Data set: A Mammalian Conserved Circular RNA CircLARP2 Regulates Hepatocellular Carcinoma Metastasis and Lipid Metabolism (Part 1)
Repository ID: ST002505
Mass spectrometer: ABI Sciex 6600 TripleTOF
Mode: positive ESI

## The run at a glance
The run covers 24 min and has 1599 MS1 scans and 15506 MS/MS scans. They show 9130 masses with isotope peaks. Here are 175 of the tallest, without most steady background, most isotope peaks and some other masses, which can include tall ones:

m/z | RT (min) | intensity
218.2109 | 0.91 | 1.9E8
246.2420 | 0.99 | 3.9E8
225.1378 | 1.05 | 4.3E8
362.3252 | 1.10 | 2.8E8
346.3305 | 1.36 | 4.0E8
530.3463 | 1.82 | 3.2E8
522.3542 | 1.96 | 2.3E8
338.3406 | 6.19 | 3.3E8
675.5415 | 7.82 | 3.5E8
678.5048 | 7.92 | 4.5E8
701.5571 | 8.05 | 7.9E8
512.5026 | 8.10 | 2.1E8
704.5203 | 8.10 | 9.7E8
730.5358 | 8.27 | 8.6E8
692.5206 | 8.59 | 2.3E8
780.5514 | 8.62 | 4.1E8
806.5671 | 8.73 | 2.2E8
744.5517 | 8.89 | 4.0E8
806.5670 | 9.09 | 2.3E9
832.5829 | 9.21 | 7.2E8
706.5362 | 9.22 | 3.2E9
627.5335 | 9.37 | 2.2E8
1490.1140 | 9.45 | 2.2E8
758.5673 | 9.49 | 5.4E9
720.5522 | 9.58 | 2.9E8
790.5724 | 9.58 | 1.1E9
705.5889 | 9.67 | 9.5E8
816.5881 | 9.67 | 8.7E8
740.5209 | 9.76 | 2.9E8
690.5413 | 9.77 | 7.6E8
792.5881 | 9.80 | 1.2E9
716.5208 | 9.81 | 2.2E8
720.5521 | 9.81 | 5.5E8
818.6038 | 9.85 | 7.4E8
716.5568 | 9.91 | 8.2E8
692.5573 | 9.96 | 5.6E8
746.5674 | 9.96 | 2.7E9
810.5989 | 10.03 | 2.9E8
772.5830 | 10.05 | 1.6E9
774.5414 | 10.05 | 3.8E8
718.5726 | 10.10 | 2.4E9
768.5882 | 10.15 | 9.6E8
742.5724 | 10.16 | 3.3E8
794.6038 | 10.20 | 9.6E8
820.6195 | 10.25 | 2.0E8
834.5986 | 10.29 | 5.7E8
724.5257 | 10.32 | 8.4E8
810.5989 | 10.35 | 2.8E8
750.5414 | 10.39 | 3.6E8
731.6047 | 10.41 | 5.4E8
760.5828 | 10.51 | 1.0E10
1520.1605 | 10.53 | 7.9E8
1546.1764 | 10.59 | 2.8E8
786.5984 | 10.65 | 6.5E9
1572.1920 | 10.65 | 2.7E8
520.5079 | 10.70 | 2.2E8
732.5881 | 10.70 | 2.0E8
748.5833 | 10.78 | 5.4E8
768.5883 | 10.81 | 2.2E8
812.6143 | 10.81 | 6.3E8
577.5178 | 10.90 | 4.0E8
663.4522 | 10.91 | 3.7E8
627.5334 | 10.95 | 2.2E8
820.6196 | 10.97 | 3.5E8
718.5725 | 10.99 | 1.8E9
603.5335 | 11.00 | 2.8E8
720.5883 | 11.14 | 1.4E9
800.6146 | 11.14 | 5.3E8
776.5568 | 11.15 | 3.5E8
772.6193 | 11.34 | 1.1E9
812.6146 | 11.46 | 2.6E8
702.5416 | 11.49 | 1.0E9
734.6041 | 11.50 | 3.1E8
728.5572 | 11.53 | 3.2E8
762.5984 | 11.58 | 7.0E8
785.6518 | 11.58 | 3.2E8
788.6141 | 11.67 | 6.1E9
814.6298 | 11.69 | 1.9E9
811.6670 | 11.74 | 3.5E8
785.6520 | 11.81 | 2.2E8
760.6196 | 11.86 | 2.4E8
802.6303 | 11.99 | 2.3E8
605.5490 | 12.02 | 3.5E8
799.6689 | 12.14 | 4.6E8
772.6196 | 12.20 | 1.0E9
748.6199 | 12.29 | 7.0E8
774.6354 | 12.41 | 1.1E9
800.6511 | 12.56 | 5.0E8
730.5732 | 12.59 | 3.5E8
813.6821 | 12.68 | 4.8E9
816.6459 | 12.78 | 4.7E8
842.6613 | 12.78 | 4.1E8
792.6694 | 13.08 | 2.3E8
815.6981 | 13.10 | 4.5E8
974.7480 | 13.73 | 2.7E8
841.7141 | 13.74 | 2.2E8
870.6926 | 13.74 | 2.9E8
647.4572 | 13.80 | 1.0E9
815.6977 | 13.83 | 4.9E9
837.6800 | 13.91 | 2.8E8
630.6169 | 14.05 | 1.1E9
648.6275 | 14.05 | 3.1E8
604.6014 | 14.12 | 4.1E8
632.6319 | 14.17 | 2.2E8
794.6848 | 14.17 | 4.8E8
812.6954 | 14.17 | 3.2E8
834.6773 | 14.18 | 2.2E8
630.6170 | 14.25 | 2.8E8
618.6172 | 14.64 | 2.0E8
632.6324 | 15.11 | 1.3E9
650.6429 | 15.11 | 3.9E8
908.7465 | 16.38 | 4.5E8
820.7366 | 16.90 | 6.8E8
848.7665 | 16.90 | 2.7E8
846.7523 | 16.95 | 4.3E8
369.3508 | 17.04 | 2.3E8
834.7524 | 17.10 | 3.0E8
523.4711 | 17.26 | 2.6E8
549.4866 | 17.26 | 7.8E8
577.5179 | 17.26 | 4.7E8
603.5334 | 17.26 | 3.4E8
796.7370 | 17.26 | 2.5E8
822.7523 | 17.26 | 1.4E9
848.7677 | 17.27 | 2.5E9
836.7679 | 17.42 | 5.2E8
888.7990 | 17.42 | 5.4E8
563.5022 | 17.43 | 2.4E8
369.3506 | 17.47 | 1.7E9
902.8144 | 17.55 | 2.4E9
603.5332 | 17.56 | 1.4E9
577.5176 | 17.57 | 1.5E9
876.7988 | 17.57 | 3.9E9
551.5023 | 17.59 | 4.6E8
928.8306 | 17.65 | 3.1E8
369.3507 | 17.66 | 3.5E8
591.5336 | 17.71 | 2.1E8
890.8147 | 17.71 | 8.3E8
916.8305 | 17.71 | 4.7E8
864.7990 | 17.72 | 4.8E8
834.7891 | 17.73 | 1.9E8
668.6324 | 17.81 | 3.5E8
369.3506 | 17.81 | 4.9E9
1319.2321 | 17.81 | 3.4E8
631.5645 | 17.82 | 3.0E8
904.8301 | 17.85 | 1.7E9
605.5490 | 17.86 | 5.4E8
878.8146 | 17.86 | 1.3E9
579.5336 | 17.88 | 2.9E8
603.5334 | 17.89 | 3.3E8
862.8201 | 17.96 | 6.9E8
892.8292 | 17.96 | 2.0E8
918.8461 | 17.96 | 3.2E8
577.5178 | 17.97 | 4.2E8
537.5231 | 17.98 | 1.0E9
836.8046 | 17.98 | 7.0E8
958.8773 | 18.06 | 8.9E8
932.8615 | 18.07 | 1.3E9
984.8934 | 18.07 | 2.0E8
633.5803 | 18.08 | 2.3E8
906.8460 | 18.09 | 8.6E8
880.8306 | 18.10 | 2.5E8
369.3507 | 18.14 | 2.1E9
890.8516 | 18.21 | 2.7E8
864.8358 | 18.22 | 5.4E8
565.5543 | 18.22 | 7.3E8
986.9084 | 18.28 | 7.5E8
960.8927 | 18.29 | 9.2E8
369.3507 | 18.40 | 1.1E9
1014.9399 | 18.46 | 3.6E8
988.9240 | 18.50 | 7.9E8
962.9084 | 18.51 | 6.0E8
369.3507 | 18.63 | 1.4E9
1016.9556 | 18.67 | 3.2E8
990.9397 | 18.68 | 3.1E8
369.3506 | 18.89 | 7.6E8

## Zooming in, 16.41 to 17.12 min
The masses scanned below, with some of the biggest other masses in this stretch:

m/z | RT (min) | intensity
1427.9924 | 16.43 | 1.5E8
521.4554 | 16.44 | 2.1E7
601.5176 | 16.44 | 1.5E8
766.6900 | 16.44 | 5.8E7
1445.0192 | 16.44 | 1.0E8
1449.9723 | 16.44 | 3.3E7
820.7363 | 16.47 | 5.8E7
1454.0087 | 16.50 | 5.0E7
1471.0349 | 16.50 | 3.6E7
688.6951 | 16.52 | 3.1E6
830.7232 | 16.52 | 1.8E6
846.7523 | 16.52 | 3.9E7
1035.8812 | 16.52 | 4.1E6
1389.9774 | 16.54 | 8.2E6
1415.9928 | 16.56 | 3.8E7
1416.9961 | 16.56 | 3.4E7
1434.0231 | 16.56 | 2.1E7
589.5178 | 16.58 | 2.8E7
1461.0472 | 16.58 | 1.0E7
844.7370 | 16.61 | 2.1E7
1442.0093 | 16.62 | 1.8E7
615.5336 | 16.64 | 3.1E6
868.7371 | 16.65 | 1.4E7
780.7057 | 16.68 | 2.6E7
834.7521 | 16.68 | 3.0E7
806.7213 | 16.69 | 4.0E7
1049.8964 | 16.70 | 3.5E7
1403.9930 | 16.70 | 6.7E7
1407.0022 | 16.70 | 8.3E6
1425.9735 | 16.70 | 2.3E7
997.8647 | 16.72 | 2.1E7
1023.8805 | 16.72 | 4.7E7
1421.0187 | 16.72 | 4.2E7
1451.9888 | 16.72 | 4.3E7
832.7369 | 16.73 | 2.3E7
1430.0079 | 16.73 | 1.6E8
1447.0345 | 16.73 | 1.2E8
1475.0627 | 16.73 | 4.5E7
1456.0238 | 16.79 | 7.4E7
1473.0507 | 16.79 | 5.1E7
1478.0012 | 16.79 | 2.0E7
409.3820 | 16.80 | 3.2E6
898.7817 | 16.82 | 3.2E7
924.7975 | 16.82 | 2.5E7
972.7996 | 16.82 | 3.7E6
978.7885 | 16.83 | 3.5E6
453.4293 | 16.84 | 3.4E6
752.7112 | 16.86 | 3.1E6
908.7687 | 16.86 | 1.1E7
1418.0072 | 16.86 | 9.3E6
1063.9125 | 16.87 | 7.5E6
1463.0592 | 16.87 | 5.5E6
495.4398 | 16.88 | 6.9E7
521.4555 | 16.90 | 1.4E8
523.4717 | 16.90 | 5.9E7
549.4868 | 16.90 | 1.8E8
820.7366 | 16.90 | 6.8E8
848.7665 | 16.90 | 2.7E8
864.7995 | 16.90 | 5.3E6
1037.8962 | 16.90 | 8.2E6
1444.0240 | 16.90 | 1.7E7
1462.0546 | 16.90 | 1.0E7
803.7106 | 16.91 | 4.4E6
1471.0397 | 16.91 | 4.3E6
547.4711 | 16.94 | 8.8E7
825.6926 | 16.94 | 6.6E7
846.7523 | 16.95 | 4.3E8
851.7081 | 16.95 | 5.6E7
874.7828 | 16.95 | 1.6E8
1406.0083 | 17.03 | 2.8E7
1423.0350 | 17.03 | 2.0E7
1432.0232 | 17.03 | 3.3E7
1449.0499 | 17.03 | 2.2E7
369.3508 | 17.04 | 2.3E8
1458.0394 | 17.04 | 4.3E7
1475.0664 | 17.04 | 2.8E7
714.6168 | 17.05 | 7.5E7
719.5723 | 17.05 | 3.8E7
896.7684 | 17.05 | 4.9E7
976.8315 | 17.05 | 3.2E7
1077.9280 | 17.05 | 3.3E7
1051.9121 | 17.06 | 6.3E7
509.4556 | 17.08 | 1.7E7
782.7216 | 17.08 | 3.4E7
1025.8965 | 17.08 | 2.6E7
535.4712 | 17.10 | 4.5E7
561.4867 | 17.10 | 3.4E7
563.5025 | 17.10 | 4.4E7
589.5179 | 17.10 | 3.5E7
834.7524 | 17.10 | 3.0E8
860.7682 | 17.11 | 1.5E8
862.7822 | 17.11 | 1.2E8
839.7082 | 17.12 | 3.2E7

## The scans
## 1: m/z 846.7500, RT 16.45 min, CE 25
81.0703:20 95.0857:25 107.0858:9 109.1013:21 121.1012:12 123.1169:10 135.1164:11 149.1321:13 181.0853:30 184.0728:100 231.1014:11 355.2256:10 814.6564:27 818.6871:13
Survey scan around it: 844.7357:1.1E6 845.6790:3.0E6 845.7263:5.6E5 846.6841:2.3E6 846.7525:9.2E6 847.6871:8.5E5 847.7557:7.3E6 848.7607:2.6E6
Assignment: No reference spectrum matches. Formula: undetermined. Fragments with one fitting formula: 149.1321 C11H17+, 135.1164 C10H15+, 123.1169 C9H15+, 121.1012 C9H13+, 109.1013 C8H13+, 107.0858 C8H11+, 95.0857 C7H11+, 81.0703 C6H9+.

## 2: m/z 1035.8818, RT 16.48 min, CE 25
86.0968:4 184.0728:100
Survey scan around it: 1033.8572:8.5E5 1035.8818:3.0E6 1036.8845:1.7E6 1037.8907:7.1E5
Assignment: Tentative composition C62H120N2O7P+.
Peaks: m/z 86.0968 C5H12N+ | m/z 184.0728 C5H15NO4P+

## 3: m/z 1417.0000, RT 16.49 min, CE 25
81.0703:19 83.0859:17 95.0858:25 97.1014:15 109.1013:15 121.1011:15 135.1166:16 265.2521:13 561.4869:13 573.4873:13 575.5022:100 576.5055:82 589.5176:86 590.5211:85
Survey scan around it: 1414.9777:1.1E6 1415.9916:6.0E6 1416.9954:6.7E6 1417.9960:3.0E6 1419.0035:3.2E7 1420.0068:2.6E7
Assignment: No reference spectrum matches. Formula: undetermined. Fragments with one fitting formula: 135.1166 C10H15+, 121.1011 C9H13+, 109.1013 C8H13+, 97.1014 C7H13+, 95.0858 C7H11+, 83.0859 C6H11+, 81.0703 C6H9+.

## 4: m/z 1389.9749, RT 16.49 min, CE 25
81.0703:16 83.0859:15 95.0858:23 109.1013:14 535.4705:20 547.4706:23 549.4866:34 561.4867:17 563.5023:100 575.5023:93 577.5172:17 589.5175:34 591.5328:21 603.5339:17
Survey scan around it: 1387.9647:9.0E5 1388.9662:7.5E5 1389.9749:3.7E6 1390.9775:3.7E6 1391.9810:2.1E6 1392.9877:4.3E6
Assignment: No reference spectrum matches. Formula: undetermined. Fragments with one fitting formula: 109.1013 C8H13+, 95.0858 C7H11+, 83.0859 C6H11+, 81.0703 C6H9+.

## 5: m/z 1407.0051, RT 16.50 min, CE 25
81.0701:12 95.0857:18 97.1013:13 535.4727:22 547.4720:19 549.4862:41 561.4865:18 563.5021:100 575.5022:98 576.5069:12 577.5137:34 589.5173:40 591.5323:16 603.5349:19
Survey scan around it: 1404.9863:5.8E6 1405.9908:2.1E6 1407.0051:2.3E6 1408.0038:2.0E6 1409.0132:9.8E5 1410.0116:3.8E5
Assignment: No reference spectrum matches. Formula: undetermined. Fragments with one fitting formula: 97.1013 C7H13+, 95.0857 C7H11+, 81.0701 C6H9+.

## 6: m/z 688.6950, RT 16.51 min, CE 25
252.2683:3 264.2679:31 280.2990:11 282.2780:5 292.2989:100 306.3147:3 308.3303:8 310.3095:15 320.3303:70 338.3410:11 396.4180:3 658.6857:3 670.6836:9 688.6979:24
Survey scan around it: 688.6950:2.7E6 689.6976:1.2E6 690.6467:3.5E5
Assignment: Level 3: Cer 46:1;O2 | C46H91NO3 | [M+H-H2O]+.
Peaks: m/z 264.2679 C18H34N+ | m/z 338.3410 C22H44NO+ | m/z 688.6979 C46H90NO2+ precursor

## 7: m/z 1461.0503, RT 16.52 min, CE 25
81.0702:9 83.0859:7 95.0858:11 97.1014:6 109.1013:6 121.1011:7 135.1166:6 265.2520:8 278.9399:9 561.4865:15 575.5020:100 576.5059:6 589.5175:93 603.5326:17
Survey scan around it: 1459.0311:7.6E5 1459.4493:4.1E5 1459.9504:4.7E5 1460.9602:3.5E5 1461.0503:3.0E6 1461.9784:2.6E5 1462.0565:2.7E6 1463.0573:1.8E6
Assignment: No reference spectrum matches. Formula: undetermined. Fragments with one fitting formula: 135.1166 C10H15+, 121.1011 C9H13+, 109.1013 C8H13+, 97.1014 C7H13+, 95.0858 C7H11+, 83.0859 C6H11+, 81.0702 C6H9+.

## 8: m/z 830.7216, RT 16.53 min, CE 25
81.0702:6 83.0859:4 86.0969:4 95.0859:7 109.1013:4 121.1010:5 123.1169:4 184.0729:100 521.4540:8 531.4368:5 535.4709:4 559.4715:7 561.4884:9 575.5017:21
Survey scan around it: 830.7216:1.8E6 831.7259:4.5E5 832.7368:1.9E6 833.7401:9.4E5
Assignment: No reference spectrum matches. Formula: undetermined. Fragments with one fitting formula: 121.1010 C9H13+, 95.0859 C7H11+, 81.0702 C6H9+.

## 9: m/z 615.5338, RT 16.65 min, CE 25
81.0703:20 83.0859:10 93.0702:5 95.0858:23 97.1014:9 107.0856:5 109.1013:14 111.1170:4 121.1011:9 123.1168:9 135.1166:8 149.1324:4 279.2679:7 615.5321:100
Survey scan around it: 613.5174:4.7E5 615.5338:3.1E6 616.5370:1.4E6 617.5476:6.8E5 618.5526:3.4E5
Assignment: The ion is C40H71O4+. Likely class: Glycerolipids.
Peaks: m/z 81.0703 C6H9+ | m/z 83.0859 C6H11+ | m/z 93.0702 C7H9+ | m/z 95.0858 C7H11+ | m/z 97.1014 C7H13+ | m/z 107.0856 C8H11+ | m/z 109.1013 C8H13+ | m/z 111.1170 C8H15+ | m/z 121.1011 C9H13+ | m/z 123.1168 C9H15+ | m/z 135.1166 C10H15+ | m/z 149.1324 C11H17+ | m/z 279.2679 C19H35O+ | m/z 615.5321 C40H71O4+ precursor

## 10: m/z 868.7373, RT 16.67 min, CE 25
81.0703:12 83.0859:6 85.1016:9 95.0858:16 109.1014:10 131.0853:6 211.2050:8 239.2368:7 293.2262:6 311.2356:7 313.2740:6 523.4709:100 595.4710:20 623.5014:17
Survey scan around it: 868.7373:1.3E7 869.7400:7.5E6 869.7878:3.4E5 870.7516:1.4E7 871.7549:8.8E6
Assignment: Tentative composition C55H98NO6+.
Peaks: m/z 81.0703 C6H9+ | m/z 83.0859 C6H11+ | m/z 85.1016 C6H13+ | m/z 95.0858 C7H11+ | m/z 109.1014 C8H13+ | m/z 131.0853 C10H11+ | m/z 211.2050 C14H27O+ | m/z 239.2368 C16H31O+ | m/z 293.2262 C22H29+ | m/z 313.2740 C19H37O3+ | m/z 523.4709 C33H63O4+ | m/z 595.4710 C39H63O4+

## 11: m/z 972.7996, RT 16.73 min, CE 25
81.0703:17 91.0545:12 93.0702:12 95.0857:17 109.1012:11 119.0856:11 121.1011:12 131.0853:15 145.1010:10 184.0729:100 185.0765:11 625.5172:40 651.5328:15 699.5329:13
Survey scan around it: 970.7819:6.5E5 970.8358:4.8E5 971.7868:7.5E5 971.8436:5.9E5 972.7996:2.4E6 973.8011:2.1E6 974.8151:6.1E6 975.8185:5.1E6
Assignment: Level 3: TG 60:10 | C63H102O6 | [M+NH4]+. Only the total of carbons and double bonds is known.
Peaks: m/z 81.0703 C6H9+ | m/z 91.0545 C7H7+ | m/z 93.0702 C7H9+ | m/z 95.0857 C7H11+ | m/z 109.1012 C8H13+ | m/z 119.0856 C9H11+ | m/z 121.1011 C9H13+ | m/z 131.0853 C10H11+ | m/z 145.1010 C11H13+ | m/z 699.5329 C47H71O4+

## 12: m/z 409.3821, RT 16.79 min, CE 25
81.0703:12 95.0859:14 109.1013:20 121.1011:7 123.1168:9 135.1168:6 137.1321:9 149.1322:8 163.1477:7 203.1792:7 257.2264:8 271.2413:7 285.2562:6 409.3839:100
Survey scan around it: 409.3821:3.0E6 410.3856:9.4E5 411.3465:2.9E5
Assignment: The ion is C30H49+.
Peaks: m/z 81.0703 C6H9+ | m/z 95.0859 C7H11+ | m/z 109.1013 C8H13+ | m/z 121.1011 C9H13+ | m/z 123.1168 C9H15+ | m/z 135.1168 C10H15+ | m/z 137.1321 C10H17+ | m/z 149.1322 C11H17+ | m/z 163.1477 C12H19+ | m/z 203.1792 C15H23+ | m/z 257.2264 C19H29+ | m/z 271.2413 C20H31+ | m/z 409.3839 C30H49+ precursor

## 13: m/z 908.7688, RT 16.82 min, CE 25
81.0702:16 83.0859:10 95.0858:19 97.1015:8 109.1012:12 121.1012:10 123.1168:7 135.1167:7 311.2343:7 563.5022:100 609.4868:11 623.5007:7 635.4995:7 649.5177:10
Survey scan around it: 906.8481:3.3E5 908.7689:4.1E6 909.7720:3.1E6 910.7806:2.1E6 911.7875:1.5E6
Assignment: Likely formula C58H98O6 ([M+NH4]+, ion C58H102NO6+). Likely class: Glycerolipids.
Peaks: m/z 81.0702 C6H9+ | m/z 83.0859 C6H11+ | m/z 95.0858 C7H11+ | m/z 97.1015 C7H13+ | m/z 109.1012 C8H13+ | m/z 121.1012 C9H13+ | m/z 123.1168 C9H15+ | m/z 135.1167 C10H15+ | m/z 563.5022 C36H67O4+ | m/z 609.4868 C40H65O4+ | m/z 649.5177 C43H69O4+

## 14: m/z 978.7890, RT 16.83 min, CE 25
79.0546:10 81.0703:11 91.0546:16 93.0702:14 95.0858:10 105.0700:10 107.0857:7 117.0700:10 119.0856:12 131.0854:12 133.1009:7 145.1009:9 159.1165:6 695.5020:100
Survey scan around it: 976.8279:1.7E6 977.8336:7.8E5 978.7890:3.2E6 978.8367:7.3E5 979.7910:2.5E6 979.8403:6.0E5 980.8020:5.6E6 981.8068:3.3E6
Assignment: C65H104NO5+ fits the precursor's mass; [M+NH4]+ of C65H100O5. Structure not assigned.
Peaks: m/z 79.0546 C6H7+ | m/z 81.0703 C6H9+ | m/z 91.0546 C7H7+ | m/z 93.0702 C7H9+ | m/z 95.0858 C7H11+ | m/z 105.0700 C8H9+ | m/z 107.0857 C8H11+ | m/z 117.0700 C9H9+ | m/z 119.0856 C9H11+ | m/z 131.0854 C10H11+ | m/z 133.1009 C10H13+ | m/z 145.1009 C11H13+ | m/z 159.1165 C12H15+ | m/z 695.5020 C47H67O4+

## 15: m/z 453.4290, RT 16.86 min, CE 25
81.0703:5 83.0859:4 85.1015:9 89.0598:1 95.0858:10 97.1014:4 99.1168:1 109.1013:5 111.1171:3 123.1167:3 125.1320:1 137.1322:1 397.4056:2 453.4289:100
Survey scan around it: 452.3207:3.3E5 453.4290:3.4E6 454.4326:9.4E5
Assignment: Tentative composition C29H57O3+.
Peaks: m/z 81.0703 C6H9+ | m/z 83.0859 C6H11+ | m/z 85.1015 C6H13+ | m/z 95.0858 C7H11+ | m/z 97.1014 C7H13+ | m/z 99.1168 C7H15+ | m/z 109.1013 C8H13+ | m/z 111.1171 C8H15+ | m/z 123.1167 C9H15+ | m/z 125.1320 C9H17+ | m/z 137.1322 C10H17+ | m/z 397.4056 C26H53O2+ loss of C3H4O | m/z 453.4289 C29H57O3+ precursor

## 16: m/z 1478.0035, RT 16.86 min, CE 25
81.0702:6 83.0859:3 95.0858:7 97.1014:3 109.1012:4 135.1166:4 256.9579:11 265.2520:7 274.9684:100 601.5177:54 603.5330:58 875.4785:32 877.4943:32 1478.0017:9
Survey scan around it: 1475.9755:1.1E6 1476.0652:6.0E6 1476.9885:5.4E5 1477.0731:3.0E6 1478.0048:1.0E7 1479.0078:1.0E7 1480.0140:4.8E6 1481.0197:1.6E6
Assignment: Tentatively the lipid CL 72:5 (C81H148O17P2, [M+Na]+). Some main peaks are unassigned, so the spectrum may be mixed.

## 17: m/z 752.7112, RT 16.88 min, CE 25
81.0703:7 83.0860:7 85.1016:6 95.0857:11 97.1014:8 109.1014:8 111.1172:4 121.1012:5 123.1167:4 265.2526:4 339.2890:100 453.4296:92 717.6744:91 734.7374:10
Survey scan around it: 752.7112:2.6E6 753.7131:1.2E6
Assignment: Lipid: DG 18:1_26:0 (C47H90O5, [M+NH4]+).
Peaks: m/z 81.0703 C6H9+ | m/z 83.0860 C6H11+ | m/z 85.1016 C6H13+ | m/z 95.0857 C7H11+ | m/z 97.1014 C7H13+ | m/z 109.1014 C8H13+ | m/z 111.1172 C8H15+ | m/z 121.1012 C9H13+ | m/z 265.2526 C18H33O+ | m/z 339.2890 C21H39O3+ | m/z 453.4296 C29H57O3+ | m/z 717.6744 C47H89O4+ loss of H2O + NH3

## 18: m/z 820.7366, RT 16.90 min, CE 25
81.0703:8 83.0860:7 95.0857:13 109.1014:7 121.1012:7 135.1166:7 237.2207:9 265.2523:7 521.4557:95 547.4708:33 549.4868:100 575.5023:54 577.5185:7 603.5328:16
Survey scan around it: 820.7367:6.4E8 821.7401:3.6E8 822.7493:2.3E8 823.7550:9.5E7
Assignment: Lipid: TG 48:2 (C51H94O6, [M+NH4]+). Sum composition; the individual chains are not resolved.
Peaks: m/z 81.0703 C6H9+ | m/z 83.0860 C6H11+ | m/z 95.0857 C7H11+ | m/z 109.1014 C8H13+ | m/z 121.1012 C9H13+ | m/z 135.1166 C10H15+ | m/z 237.2207 C16H29O+ | m/z 265.2523 C18H33O+ | m/z 521.4557 C33H61O4+ | m/z 547.4708 C35H63O4+ | m/z 549.4868 C35H65O4+ | m/z 575.5023 C37H67O4+ | m/z 577.5185 C37H69O4+

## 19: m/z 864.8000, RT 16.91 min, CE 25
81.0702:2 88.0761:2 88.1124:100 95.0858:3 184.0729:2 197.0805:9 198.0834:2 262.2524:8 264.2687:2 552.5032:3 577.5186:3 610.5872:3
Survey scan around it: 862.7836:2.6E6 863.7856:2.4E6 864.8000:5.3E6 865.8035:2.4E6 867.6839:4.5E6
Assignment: The ion is C54H106NO6+. Likely class: Glycerolipids.
Peaks: m/z 197.0805 C10H13O4+ | m/z 262.2524 C18H32N+

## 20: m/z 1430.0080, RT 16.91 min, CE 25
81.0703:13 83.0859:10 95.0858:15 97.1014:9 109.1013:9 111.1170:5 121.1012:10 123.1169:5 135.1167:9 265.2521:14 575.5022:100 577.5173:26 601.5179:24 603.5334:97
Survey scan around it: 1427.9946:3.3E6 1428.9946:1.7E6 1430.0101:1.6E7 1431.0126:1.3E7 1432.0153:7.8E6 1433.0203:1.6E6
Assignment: The ion is C79H147O17P2+. Some main peaks are unassigned, so the spectrum may be mixed.

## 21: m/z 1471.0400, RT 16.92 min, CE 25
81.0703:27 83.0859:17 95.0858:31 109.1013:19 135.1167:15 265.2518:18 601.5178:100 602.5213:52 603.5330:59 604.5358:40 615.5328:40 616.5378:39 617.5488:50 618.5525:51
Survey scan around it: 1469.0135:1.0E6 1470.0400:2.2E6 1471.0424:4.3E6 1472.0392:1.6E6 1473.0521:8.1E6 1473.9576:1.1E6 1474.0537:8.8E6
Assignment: Tentative composition C81H150NO17P2+. This ion alone may not settle the call. Some main peaks are unassigned, so the spectrum may be mixed.

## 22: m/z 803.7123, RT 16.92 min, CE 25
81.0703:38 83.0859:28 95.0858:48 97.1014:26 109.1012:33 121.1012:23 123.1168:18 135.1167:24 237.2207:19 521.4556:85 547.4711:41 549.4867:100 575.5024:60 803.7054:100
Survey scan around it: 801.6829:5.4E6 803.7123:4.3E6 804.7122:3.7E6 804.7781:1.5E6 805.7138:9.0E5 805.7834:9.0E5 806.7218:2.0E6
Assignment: Appears at about the same time as scan 18, and together they fit one molecule, C51H94O6, as [M+NH4]+ there and [M+H]+ here. Going by this scan only: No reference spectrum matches. Formula: undetermined. Fragments with one fitting formula: 135.1167 C10H15+, 123.1168 C9H15+, 121.1012 C9H13+, 109.1012 C8H13+, 97.1014 C7H13+, 95.0858 C7H11+, 83.0859 C6H11+, 81.0703 C6H9+.

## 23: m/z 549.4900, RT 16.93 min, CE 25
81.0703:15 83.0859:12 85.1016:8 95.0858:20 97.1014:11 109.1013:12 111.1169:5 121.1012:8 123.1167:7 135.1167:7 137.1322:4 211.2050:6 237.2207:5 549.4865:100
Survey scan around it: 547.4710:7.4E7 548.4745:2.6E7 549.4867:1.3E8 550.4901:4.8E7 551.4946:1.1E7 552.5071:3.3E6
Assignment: Elutes with scan 18, whose fragments include this mass, so it may be a piece broken off in the ion source. Going by this scan only: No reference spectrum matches. Formula: undetermined. Fragments with one fitting formula: 137.1322 C10H17+, 135.1167 C10H15+, 123.1167 C9H15+, 121.1012 C9H13+, 111.1169 C8H15+, 109.1013 C8H13+, 97.1014 C7H13+, 95.0858 C7H11+, 85.1016 C6H13+, 83.0859 C6H11+, 81.0703 C6H9+.

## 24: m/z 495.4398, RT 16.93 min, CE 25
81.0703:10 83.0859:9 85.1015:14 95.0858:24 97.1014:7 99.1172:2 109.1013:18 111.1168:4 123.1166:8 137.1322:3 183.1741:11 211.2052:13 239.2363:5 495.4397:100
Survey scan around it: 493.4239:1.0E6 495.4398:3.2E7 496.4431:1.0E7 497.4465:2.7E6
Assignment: Tentative composition C31H59O4+.
Peaks: m/z 81.0703 C6H9+ | m/z 83.0859 C6H11+ | m/z 85.1015 C6H13+ | m/z 95.0858 C7H11+ | m/z 97.1014 C7H13+ | m/z 99.1172 C7H15+ | m/z 109.1013 C8H13+ | m/z 111.1168 C8H15+ | m/z 123.1166 C9H15+ | m/z 137.1322 C10H17+ | m/z 183.1741 C12H23O+ | m/z 211.2052 C14H27O+ | m/z 239.2363 C16H31O+ | m/z 495.4397 C31H59O4+ precursor

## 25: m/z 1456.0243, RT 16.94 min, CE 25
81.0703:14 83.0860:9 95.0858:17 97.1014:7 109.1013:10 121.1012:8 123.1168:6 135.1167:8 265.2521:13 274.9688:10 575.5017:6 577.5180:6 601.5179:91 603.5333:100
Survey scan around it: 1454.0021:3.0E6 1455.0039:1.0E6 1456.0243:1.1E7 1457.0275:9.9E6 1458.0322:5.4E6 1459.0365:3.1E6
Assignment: Comes out with scan 16, and the two masses fit one molecule, C81H148O17P2, as [M+Na]+ there and [M+H]+ here. The ion is then C81H149O17P2+.

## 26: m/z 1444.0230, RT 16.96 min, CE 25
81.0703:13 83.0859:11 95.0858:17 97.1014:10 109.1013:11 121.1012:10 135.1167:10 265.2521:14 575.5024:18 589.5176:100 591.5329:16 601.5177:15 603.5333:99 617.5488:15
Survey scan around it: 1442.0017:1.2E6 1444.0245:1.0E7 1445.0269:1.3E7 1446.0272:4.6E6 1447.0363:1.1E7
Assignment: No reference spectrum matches. Formula: undetermined. Fragments with one fitting formula: 135.1167 C10H15+, 121.1012 C9H13+, 109.1013 C8H13+, 97.1014 C7H13+, 95.0858 C7H11+, 83.0859 C6H11+, 81.0703 C6H9+.

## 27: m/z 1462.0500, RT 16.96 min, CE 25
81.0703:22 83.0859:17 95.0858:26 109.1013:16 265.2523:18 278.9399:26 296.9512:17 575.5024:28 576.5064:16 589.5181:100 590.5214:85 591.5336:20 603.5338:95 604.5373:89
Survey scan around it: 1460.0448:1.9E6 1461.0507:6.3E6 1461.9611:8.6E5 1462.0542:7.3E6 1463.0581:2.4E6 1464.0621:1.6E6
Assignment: Tentative composition C79H151N2O17P2+. This ion alone may not settle the call. Some main peaks are unassigned, so the spectrum may be mixed.

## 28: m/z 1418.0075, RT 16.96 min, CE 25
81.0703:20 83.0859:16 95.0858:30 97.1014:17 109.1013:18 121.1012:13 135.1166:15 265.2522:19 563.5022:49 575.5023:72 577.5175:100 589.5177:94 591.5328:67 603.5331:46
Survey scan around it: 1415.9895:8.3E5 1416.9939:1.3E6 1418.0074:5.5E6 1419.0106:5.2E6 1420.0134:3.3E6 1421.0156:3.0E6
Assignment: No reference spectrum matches. Formula: undetermined. Fragments with one fitting formula: 135.1166 C10H15+, 121.1012 C9H13+, 109.1013 C8H13+, 97.1014 C7H13+, 95.0858 C7H11+, 83.0859 C6H11+, 81.0703 C6H9+.

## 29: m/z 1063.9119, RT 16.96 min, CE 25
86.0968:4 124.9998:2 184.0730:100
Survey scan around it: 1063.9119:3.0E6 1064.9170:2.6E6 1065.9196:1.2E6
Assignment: [M+H]+ of C64H123N2O7P; a weak lead is CCCCCCCCC=CCCCCCCCCCCCCCC(=O)OC(C=CCCCCCCCCCCCCC)C(COP(=O)([O-])OCC[N+](C)(C)C)NC(=O)CCCCCC=CCCCCCCCCC or something close to it.
Peaks: m/z 184.0730 C5H15NO4P+

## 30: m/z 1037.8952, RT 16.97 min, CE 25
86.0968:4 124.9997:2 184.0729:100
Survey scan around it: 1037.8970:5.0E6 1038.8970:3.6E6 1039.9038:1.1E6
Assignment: [M+H]+ of C62H121N2O7P; a weak lead is CCCCCCCCC=CCCCCCCCCCCCC(=O)NC(COP(=O)([O-])OCC[N+](C)(C)C)C(C=CCCCCCCCCCCCC)OC(=O)CCCCCCCCCCCCCCCCC or something close to it. Likely class: Sphingolipids.
Peaks: m/z 86.0968 C5H12N+ | m/z 184.0729 C5H15NO4P+

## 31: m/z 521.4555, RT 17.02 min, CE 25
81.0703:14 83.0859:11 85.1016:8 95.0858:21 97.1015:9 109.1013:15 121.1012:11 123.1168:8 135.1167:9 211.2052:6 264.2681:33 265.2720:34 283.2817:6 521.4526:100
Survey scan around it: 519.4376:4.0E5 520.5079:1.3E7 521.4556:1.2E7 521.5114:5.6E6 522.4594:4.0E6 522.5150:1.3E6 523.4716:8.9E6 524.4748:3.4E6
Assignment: Elutes with scan 18, whose fragments include this mass, so it may be a piece formed before the scan. Without that clue: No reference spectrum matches. Formula: undetermined. Fragments with one fitting formula: 135.1167 C10H15+, 123.1168 C9H15+, 121.1012 C9H13+, 109.1013 C8H13+, 97.1015 C7H13+, 95.0858 C7H11+, 85.1016 C6H13+, 83.0859 C6H11+, 81.0703 C6H9+.

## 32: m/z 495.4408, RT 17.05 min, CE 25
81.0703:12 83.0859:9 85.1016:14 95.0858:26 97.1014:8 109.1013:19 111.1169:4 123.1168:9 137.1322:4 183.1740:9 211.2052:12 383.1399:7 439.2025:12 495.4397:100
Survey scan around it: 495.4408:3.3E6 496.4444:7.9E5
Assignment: The ion is C31H59O4+. Likely class: Glycerolipids.
Peaks: m/z 81.0703 C6H9+ | m/z 83.0859 C6H11+ | m/z 85.1016 C6H13+ | m/z 95.0858 C7H11+ | m/z 97.1014 C7H13+ | m/z 109.1013 C8H13+ | m/z 111.1169 C8H15+ | m/z 123.1168 C9H15+ | m/z 137.1322 C10H17+ | m/z 183.1740 C12H23O+ | m/z 211.2052 C14H27O+ | m/z 495.4397 C31H59O4+ precursor

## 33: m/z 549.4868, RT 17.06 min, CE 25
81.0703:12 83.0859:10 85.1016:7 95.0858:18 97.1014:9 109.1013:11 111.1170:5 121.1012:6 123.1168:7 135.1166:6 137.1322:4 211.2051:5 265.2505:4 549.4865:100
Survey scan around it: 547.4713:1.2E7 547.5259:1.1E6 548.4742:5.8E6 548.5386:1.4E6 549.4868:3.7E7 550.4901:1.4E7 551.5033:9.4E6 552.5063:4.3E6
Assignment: Elutes with scan 18, whose fragments include this mass, so it may be a piece broken off in the ion source. Going by this scan only: The ion is C35H65O4+. Likely class: Glycerolipids.
Peaks: m/z 81.0703 C6H9+ | m/z 83.0859 C6H11+ | m/z 85.1016 C6H13+ | m/z 95.0858 C7H11+ | m/z 97.1014 C7H13+ | m/z 109.1013 C8H13+ | m/z 111.1170 C8H15+ | m/z 121.1012 C9H13+ | m/z 123.1168 C9H15+ | m/z 135.1166 C10H15+ | m/z 137.1322 C10H17+ | m/z 211.2051 C14H27O+ | m/z 549.4865 C35H65O4+ precursor

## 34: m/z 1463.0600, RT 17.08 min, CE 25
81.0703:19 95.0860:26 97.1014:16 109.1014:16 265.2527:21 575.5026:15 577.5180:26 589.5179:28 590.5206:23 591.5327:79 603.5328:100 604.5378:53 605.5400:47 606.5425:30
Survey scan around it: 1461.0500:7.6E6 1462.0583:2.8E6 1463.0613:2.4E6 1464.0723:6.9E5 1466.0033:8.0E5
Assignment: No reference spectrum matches. Formula: undetermined. Fragments with one fitting formula: 109.1014 C8H13+, 97.1014 C7H13+, 95.0860 C7H11+, 81.0703 C6H9+.

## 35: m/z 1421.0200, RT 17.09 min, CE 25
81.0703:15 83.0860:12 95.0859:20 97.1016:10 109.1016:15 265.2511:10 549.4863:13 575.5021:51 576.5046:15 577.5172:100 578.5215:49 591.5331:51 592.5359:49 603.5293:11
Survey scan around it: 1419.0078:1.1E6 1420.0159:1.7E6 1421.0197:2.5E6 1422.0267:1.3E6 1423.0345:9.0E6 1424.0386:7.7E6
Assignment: The ion is C77H148NO17P2+. This ion alone may not settle the call. Some main peaks are unassigned, so the spectrum may be mixed.

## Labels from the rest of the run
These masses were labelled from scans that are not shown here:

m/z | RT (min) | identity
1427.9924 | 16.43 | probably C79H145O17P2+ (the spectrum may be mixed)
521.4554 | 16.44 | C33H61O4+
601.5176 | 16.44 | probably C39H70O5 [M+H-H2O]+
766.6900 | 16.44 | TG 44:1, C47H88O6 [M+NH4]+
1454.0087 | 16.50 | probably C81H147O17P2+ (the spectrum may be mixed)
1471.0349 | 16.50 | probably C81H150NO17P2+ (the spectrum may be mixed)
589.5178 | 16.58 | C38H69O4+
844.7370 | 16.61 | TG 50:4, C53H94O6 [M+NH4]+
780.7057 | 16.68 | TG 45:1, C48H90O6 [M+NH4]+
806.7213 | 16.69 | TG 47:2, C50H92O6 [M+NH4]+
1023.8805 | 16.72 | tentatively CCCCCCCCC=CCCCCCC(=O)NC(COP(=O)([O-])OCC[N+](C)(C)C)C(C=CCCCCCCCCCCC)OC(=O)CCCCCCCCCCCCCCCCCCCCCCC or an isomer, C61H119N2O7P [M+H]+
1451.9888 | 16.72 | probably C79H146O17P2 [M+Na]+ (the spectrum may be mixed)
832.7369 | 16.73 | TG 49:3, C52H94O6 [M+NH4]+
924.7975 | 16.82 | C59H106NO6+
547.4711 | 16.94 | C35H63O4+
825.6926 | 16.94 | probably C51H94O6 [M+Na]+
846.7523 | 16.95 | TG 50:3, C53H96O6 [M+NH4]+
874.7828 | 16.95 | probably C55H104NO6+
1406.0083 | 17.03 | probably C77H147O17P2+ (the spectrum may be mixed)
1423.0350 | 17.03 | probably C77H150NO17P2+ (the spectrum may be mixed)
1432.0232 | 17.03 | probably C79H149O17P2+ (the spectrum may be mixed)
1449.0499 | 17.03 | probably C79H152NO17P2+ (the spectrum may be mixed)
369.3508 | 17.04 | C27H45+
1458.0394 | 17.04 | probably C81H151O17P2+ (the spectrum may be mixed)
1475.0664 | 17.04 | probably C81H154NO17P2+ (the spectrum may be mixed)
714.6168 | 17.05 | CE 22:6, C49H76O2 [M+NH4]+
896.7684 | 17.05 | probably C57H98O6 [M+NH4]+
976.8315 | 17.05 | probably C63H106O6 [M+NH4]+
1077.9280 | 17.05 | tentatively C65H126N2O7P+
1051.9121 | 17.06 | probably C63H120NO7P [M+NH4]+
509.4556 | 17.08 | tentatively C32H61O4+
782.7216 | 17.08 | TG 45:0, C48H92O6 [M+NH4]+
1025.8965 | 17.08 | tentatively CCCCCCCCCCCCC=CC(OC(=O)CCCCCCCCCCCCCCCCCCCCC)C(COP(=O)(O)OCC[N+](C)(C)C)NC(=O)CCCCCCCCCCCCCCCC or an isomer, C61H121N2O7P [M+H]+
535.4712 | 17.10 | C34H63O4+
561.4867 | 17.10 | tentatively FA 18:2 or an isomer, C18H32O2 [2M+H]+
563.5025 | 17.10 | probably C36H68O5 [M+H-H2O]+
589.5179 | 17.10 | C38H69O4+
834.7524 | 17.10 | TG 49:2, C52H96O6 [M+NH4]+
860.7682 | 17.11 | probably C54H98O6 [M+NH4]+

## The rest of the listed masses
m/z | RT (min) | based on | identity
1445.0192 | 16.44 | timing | probably [M+NH4]+ of the molecule that gives 1427.9924 (C79H144O17P2)
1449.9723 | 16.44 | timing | probably [M+Na]+ of the molecule that gives 1427.9924 (C79H144O17P2)
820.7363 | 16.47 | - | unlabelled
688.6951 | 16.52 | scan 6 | Cer 46:1;O2, C46H91NO3 [M+H-H2O]+
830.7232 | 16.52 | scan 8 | unlabelled
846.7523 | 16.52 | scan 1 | unlabelled
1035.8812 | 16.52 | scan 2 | tentatively C62H120N2O7P+
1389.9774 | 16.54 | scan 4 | unlabelled
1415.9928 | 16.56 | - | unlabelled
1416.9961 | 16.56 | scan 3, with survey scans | probably an isotope peak of 1415.9928
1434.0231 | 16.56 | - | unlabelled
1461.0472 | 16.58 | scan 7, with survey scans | probably an isotope peak of 1459.0348
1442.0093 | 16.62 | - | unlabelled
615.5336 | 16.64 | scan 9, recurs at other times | C40H71O4+ (perhaps background, or a peak's tail)
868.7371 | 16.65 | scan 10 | tentatively C55H98NO6+
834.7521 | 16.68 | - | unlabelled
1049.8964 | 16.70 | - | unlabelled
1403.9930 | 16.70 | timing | probably [M+H]+ of the molecule that gives 1421.0187 (C77H144O17P2)
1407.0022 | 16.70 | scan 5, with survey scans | probably an isotope peak of 1403.9930
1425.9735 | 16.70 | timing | probably [M+Na]+ of the molecule that gives 1421.0187 (C77H144O17P2)
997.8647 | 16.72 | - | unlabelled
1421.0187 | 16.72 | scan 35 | probably C77H148NO17P2+ (the spectrum may be mixed), which with 1403.9930 and 1425.9735 fits [M+NH4]+ of C77H144O17P2
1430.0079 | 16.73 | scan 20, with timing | probably [M+H]+ of the molecule that gives 1451.9888 (C79H146O17P2)
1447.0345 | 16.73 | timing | probably [M+NH4]+ of the molecule that gives 1451.9888 (C79H146O17P2)
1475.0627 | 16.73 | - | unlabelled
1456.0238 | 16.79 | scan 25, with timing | probably [M+H]+ of the molecule that gives 1478.0012 (tentatively CL 72:5)
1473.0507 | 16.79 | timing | probably [M+NH4]+ of the molecule that gives 1478.0012 (tentatively CL 72:5)
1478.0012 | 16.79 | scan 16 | tentatively CL 72:5, C81H148O17P2 [M+Na]+ (the spectrum may be mixed)
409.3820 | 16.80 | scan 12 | C30H49+
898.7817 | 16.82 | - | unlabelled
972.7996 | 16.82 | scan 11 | TG 60:10, C63H102O6 [M+NH4]+
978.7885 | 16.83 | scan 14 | probably C65H100O5 [M+NH4]+
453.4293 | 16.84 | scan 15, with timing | C29H57O3+, probably an in-source fragment of the molecule that gives 752.7112 (DG 18:1_26:0)
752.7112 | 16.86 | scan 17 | DG 18:1_26:0, C47H90O5 [M+NH4]+
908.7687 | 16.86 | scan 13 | probably C58H98O6 [M+NH4]+
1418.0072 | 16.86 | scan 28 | unlabelled
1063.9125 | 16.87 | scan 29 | tentatively CCCCCCCCC=CCCCCCCCCCCCCCC(=O)OC(C=CCCCCCCCCCCCCC)C(COP(=O)([O-])OCC[N+](C)(C)C)NC(=O)CCCCCC=CCCCCCCCCC or an isomer, C64H123N2O7P [M+H]+
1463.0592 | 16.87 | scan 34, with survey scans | probably an isotope peak of 1461.0504
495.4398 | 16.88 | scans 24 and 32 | tentatively C31H59O4+
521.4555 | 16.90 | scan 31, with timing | probably an in-source fragment of the molecule that gives 820.7366 (TG 48:2)
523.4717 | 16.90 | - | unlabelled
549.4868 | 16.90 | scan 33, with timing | C35H65O4+, probably an in-source fragment of the molecule that gives 820.7366 (TG 48:2)
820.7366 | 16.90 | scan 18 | TG 48:2, C51H94O6 [M+NH4]+
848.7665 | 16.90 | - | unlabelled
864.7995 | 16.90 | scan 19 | C54H106NO6+
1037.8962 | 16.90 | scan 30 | tentatively CCCCCCCCC=CCCCCCCCCCCCC(=O)NC(COP(=O)([O-])OCC[N+](C)(C)C)C(C=CCCCCCCCCCCCC)OC(=O)CCCCCCCCCCCCCCCCC or an isomer, C62H121N2O7P [M+H]+
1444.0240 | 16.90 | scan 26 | unlabelled
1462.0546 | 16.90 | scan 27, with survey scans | probably an isotope peak of 1461.0504, and not the ion that its scan alone suggests
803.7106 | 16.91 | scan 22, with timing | probably [M+H]+ of the molecule that gives 820.7366 (TG 48:2)
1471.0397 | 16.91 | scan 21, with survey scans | probably an isotope peak of 1470.0402, and not the ion that its scan alone suggests
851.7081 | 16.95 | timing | probably [M+Na]+ of the molecule that gives 846.7523 (TG 50:3)
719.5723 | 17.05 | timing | probably [M+Na]+ of the molecule that gives 714.6168 (CE 22:6)
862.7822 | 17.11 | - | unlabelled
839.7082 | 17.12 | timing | probably [M+Na]+ of the molecule that gives 834.7524 (TG 49:2)

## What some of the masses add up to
- At 16.43 min, 3 masses probably come from one molecule, C79H144O17P2: 1427.9924 [M+H]+, 1449.9723 [M+Na]+ and 1445.0192 [M+NH4]+.
- At 16.72 min, 3 masses probably come from one molecule, C79H146O17P2: 1451.9888 [M+Na]+, 1430.0079 [M+H]+ and 1447.0345 [M+NH4]+.
- At 16.72 min, 3 masses probably come from one molecule, C77H144O17P2: 1421.0187 [M+NH4]+, 1403.9930 [M+H]+ and 1425.9735 [M+Na]+.
- At 16.79 min, 3 masses probably come from one molecule, tentatively CL 72:5 (C81H148O17P2): 1478.0012 [M+Na]+, 1456.0238 [M+H]+ and 1473.0507 [M+NH4]+.
- At 16.86 min, 2 masses probably come from one molecule, DG 18:1_26:0 (C47H90O5): 752.7112 [M+NH4]+ and 453.4293 fragment.
- At 16.90 min, 4 masses probably come from one molecule, TG 48:2 (C51H94O6): 820.7366 [M+NH4]+, 803.7106 [M+H]+, 521.4555 fragment and 549.4868 fragment.
- At 16.95 min, 2 masses probably come from one molecule, TG 50:3 (C53H96O6): 846.7523 [M+NH4]+ and 851.7081 [M+Na]+.
- At 17.05 min, 2 masses probably come from one molecule, CE 22:6 (C49H76O2): 714.6168 [M+NH4]+ and 719.5723 [M+Na]+.
- At 17.10 min, 2 masses probably come from one molecule, TG 49:2 (C52H96O6): 834.7524 [M+NH4]+ and 839.7082 [M+Na]+.